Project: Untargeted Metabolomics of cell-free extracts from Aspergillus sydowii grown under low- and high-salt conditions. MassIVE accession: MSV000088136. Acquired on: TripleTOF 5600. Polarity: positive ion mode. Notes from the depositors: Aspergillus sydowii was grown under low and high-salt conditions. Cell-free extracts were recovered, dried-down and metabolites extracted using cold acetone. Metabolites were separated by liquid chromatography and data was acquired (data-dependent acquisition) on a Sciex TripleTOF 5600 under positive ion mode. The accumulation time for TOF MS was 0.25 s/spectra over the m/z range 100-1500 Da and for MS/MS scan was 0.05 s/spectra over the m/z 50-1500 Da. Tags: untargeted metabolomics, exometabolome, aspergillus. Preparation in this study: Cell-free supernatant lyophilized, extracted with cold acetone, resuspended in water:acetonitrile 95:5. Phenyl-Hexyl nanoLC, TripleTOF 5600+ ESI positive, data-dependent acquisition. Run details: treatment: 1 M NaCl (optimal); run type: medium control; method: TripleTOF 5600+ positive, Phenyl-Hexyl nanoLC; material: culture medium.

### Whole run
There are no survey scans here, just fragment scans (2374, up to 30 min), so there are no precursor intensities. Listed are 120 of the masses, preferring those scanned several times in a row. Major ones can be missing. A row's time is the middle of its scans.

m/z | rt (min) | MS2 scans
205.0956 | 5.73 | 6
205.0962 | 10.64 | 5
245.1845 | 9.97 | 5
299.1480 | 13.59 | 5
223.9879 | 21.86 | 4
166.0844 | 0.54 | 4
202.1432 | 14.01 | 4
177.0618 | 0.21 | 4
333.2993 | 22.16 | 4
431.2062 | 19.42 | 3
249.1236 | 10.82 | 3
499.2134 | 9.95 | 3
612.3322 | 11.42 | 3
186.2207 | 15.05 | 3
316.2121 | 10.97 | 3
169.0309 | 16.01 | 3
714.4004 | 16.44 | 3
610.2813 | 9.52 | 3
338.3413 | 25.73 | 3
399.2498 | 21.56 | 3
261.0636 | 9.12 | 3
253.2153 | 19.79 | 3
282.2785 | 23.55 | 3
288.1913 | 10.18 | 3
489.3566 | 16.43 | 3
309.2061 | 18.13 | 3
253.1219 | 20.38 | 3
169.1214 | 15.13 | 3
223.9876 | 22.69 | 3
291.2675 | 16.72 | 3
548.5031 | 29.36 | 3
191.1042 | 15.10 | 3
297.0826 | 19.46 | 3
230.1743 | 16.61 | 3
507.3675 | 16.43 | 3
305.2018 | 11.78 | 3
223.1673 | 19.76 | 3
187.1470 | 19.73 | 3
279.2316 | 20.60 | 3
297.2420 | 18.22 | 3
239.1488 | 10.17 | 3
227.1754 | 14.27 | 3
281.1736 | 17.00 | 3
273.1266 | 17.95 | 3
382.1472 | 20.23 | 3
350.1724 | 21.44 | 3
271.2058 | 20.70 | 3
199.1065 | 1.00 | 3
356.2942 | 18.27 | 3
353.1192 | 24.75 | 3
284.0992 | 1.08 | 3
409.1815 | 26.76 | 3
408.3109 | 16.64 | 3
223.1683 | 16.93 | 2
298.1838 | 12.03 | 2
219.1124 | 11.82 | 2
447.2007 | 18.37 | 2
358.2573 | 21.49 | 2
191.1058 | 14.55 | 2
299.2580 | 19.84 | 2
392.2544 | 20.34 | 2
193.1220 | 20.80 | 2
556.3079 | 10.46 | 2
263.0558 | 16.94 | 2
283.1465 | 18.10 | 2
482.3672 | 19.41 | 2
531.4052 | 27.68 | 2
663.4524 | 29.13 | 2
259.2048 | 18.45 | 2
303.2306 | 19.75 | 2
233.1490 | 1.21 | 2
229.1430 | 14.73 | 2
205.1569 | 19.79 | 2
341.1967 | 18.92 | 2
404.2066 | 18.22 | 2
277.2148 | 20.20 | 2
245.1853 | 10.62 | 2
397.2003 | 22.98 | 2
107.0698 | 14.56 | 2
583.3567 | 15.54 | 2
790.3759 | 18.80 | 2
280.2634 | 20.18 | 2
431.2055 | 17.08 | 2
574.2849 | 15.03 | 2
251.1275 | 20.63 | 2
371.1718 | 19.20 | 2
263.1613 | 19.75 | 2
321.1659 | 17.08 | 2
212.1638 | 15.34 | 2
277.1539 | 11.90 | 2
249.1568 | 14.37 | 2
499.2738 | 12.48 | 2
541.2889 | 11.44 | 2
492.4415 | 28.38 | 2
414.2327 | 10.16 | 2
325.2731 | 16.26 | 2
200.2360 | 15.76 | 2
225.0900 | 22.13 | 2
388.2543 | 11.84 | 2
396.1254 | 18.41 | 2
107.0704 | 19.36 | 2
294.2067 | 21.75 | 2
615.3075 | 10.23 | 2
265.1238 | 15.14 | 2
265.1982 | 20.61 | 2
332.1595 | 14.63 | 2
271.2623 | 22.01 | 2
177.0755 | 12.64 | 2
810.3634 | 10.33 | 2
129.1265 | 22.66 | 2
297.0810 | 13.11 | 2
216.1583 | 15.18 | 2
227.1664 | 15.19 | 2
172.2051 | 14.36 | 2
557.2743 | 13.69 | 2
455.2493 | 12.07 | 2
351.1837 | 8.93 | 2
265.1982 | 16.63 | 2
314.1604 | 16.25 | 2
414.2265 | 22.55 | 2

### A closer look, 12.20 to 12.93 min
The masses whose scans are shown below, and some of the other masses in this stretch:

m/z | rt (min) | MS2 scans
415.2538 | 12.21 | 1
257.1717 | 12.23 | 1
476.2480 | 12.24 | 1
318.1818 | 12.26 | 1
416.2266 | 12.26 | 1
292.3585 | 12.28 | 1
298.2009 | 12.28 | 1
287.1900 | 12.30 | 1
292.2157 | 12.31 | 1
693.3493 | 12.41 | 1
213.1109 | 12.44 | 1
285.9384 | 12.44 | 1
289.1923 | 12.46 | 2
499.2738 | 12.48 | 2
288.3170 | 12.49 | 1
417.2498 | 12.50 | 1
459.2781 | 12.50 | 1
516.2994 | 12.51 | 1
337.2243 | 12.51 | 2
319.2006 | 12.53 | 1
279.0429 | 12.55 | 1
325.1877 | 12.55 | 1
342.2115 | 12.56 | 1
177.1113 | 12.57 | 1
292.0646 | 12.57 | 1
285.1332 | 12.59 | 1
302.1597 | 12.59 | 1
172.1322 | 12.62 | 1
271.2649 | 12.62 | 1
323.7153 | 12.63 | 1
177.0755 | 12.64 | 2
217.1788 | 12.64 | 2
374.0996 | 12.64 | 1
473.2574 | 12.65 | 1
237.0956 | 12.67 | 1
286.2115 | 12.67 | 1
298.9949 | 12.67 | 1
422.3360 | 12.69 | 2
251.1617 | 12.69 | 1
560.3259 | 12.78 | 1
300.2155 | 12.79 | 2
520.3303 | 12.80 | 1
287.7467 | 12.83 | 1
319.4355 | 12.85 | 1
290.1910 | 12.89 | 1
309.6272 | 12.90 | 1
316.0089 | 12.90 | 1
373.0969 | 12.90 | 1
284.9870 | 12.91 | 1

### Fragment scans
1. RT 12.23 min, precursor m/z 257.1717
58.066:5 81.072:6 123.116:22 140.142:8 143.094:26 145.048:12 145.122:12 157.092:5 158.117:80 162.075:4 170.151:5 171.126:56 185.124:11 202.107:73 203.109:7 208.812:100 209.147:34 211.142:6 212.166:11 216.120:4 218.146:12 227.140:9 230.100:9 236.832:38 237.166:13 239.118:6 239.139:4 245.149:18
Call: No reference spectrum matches. No confident formula. Precursor loses HF to 237.166. Fragments with one fitting formula: 140.142 C9H18N+, 81.072 C6H9+, 58.066 C3H8N+.

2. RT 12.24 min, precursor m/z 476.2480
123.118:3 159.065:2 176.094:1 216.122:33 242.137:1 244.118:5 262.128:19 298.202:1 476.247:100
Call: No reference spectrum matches. Ranked ion formulas (unconfirmed): C22H38NO10+, score 0.29. Fragments with one fitting formula: 123.118 C9H15+.

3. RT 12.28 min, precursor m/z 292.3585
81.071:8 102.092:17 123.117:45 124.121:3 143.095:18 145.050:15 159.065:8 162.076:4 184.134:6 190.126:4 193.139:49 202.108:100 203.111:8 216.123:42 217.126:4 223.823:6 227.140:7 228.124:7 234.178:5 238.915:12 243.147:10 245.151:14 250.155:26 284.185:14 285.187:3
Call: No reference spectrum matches. No confident formula. Fragments with one fitting formula: 81.071 C6H9+.

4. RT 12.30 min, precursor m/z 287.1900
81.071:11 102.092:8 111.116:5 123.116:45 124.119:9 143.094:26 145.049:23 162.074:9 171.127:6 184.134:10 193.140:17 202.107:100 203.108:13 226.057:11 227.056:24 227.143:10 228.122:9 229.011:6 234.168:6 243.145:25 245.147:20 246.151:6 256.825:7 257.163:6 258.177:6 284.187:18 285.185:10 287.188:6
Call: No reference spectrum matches. No confident formula. Fragments with one fitting formula: 111.116 C8H15+, 81.071 C6H9+.

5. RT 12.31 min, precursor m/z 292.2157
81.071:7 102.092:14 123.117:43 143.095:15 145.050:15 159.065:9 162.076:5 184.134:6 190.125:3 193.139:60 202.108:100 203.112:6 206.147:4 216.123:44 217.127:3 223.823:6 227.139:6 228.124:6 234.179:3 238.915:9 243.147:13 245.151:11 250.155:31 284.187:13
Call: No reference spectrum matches. No confident formula. Fragments with one fitting formula: 81.071 C6H9+.

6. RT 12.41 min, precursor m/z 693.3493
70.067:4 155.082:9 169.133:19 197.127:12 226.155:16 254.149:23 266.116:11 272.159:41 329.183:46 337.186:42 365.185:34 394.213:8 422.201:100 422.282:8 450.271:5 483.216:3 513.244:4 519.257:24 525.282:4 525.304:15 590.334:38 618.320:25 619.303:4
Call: Likely formula C31H48N8O10 ([M+H]+, ion C31H49N8O10+).
Fragment ions:
155.082 C7H11N2O2+
169.133 C9H17N2O+
226.155 C11H20N3O2+
618.320 C29H44N7O8+ (loss of C2H5NO2)

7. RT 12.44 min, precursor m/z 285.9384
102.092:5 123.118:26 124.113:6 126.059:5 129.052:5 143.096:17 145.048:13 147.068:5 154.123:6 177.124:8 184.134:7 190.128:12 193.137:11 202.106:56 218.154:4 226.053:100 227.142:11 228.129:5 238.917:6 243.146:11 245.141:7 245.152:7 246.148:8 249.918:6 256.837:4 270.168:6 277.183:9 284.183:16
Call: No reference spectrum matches. No confident formula.

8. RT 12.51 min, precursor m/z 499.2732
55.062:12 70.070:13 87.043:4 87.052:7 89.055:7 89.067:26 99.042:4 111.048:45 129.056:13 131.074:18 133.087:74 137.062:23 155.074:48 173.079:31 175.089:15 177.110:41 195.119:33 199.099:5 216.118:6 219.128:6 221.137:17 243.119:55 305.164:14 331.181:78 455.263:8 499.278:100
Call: Best ion formula, uncertain: C22H43O12+. This scan alone may not settle the call.

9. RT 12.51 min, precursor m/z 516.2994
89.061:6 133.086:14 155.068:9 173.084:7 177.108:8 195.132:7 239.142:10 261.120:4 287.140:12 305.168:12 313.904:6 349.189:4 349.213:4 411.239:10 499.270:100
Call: Tentatively OCCOCCOCCOCCOC1COC2C(OCCOCCOCCOCCO)COC12 (C22H42O12, [M+NH4]+). This scan alone may not settle the call.
Fragment ions:
89.061 C4H9O2+
133.086 C6H13O3+
239.142 C17H19O+
499.270 C22H43O12+ (loss of NH3)
Possible structures for C22H42O12 [M+NH4]+ (probability):
OCCOCCOCCOCCOC1COC2C(OCCOCCOCCOCCO)COC12: 0.52
O=C(CCCCC(=O)OCCOCCOCCOCCO)OCCOCCOCCOCCO: 0.06
other: 0.42

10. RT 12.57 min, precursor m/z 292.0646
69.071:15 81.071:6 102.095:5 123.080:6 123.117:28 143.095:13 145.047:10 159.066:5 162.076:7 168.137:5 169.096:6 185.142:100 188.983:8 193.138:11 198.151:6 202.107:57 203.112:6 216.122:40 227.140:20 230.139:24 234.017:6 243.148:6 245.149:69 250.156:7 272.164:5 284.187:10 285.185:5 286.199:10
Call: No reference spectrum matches. No confident formula. Fragments with one fitting formula: 81.071 C6H9+, 69.071 C5H9+.

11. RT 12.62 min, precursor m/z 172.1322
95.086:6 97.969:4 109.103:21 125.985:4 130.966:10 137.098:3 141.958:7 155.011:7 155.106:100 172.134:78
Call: Likely formula C9H14O2 ([M+NH4]+, ion C9H18NO2+).
Fragment ions:
95.086 C7H11+ (loss of C2H7NO2)
109.103 C8H13+ (loss of CH5NO2)
155.106 C9H15O2+ (loss of NH3)
172.134 C9H18NO2+ precursor

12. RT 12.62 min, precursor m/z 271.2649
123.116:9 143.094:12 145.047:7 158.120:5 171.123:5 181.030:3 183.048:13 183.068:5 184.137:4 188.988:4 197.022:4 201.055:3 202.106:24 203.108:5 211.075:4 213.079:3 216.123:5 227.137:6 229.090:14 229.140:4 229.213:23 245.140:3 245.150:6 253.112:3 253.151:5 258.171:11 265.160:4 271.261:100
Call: Best ion formula, uncertain: C17H35O2+. This scan alone may not settle the call.

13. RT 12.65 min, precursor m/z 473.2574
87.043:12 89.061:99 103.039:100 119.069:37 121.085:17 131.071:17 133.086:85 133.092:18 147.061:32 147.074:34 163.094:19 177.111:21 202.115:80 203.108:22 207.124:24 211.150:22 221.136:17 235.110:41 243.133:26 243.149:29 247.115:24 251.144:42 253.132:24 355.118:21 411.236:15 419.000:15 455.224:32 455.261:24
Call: Best ion formula, uncertain: C20H41O12+.
Fragment ions:
87.043 C4H7O2+
89.061 C4H9O2+
103.039 C4H7O3+
119.069 C5H11O3+
121.085 C5H13O3+
131.071 C6H11O3+
133.086 C6H13O3+
177.111 C8H17O4+
203.108 C13H15O2+
207.124 C9H19O5+
211.150 C16H19+
235.110 C17H15O+
247.115 C11H19O6+
251.144 C18H19O+

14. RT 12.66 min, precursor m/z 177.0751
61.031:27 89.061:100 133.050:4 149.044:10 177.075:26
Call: Likely formula C7H12O5 ([M+H]+, ion C7H13O5+).
Fragment ions:
89.061 C4H9O2+ (loss of C3H4O3)
133.050 C5H9O4+ (loss of C2H4O)
149.044 C5H9O5+ (loss of C2H4)
177.075 C7H13O5+ precursor

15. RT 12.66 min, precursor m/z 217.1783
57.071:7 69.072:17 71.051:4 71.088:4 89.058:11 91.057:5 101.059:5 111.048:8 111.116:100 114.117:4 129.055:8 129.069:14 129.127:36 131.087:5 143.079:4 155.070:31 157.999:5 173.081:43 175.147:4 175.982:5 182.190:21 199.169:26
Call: Likely formula C12H24O3 ([M+H]+, ion C12H25O3+).
Fragment ions:
57.071 C4H9+
101.059 C5H9O2+
111.116 C8H15+
129.127 C8H17O+ (loss of C4H8O2)
199.169 C12H23O2+ (loss of H2O)
Possible structures for C12H24O3 [M+H]+ (probability):
CC(C)C(=O)OCC(C)(C)C(O)C(C)C: 0.20
3-hydroxy-2,4,4-trimethylpentyl 2-methylpropanoate, CC(C)C(=O)OCC(C)C(O)C(C)(C)C: 0.03
Propanoic acid, 2-methyl-, 2-ethyl-3-hydroxyhexyl ester, CCCC(O)C(CC)COC(=O)C(C)C: 0.03
other: 0.74

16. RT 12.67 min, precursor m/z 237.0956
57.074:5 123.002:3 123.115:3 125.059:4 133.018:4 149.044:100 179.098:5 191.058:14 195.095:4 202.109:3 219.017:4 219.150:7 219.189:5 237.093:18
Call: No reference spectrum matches. Ranked ion formulas (unconfirmed): C10H21O2S2+, score 0.10.

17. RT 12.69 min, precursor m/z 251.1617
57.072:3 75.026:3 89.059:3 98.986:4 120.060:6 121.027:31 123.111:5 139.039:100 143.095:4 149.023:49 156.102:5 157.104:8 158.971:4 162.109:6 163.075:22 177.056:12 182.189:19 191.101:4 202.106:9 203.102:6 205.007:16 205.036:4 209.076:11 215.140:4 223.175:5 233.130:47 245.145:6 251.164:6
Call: Best ion formula, uncertain: C15H23O3+. This scan alone may not settle the call.

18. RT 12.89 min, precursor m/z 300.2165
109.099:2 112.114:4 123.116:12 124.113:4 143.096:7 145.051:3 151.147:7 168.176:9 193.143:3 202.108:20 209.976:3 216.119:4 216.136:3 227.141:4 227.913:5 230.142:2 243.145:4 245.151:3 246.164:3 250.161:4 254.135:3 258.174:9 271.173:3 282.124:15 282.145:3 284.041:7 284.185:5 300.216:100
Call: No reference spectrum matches. No confident formula. Precursor loses C5H8O4 to 168.176. Fragments with one fitting formula: 168.176 C11H22N+, 124.113 C8H14N+, 112.114 C7H14N+.

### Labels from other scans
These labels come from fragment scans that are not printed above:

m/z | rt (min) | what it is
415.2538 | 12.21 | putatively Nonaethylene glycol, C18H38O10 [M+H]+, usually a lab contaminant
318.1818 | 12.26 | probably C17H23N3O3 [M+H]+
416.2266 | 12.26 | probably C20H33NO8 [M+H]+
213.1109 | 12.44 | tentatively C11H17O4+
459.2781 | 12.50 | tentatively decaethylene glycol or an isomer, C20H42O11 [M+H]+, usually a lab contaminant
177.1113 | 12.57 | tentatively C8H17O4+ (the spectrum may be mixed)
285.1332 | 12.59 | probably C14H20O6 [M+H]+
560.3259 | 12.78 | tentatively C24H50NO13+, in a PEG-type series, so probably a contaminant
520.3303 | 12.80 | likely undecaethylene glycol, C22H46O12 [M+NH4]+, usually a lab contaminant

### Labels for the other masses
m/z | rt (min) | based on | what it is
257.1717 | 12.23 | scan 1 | no label
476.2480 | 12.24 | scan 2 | no label
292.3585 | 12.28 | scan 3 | no label
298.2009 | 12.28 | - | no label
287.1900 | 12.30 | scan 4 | no label
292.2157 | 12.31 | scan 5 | no label
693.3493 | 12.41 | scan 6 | probably C31H48N8O10 [M+H]+
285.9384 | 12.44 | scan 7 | no label
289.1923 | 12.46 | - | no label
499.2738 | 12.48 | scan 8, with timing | probably [M+H]+ of the molecule that gives 516.2994 (tentatively OCCOCCOCCOCCOC1COC2C(OCCOCCOCCOCCO)COC12), usually a lab contaminant
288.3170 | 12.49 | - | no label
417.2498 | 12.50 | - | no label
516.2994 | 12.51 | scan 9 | tentatively OCCOCCOCCOCCOC1COC2C(OCCOCCOCCOCCO)COC12, C22H42O12 [M+NH4]+, usually a lab contaminant
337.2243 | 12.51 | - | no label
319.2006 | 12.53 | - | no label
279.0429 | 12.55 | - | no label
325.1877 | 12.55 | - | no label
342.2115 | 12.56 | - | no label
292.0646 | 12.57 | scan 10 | no label
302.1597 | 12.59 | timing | probably [M+NH4]+ of the molecule that gives 285.1332 (C14H20O6)
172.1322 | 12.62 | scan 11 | probably C9H14O2 [M+NH4]+
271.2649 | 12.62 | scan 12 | tentatively C17H35O2+
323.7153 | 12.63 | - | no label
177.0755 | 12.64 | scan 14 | probably C7H12O5 [M+H]+
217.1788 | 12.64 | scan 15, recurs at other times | probably C12H24O3 [M+H]+ (perhaps background, or a peak's tail)
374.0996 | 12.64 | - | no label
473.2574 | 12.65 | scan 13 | tentatively C20H41O12+
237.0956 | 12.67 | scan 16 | no label
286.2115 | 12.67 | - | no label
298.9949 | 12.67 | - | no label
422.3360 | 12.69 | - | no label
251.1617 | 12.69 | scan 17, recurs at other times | tentatively C15H23O3+ (perhaps background, or a peak's tail)
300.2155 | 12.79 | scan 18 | no label
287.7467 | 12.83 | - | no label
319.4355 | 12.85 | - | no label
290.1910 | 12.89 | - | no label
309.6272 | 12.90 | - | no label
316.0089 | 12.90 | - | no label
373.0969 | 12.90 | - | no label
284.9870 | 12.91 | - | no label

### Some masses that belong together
- At 12.51 min, 2 masses probably come from one molecule, tentatively OCCOCCOCCOCCOC1COC2C(OCCOCCOCCOCCO)COC12 (C22H42O12), usually a lab contaminant: 516.2994 [M+NH4]+ and 499.2738 [M+H]+.
- At 12.59 min, 2 masses probably come from one molecule, C14H20O6: 285.1332 [M+H]+ and 302.1597 [M+NH4]+.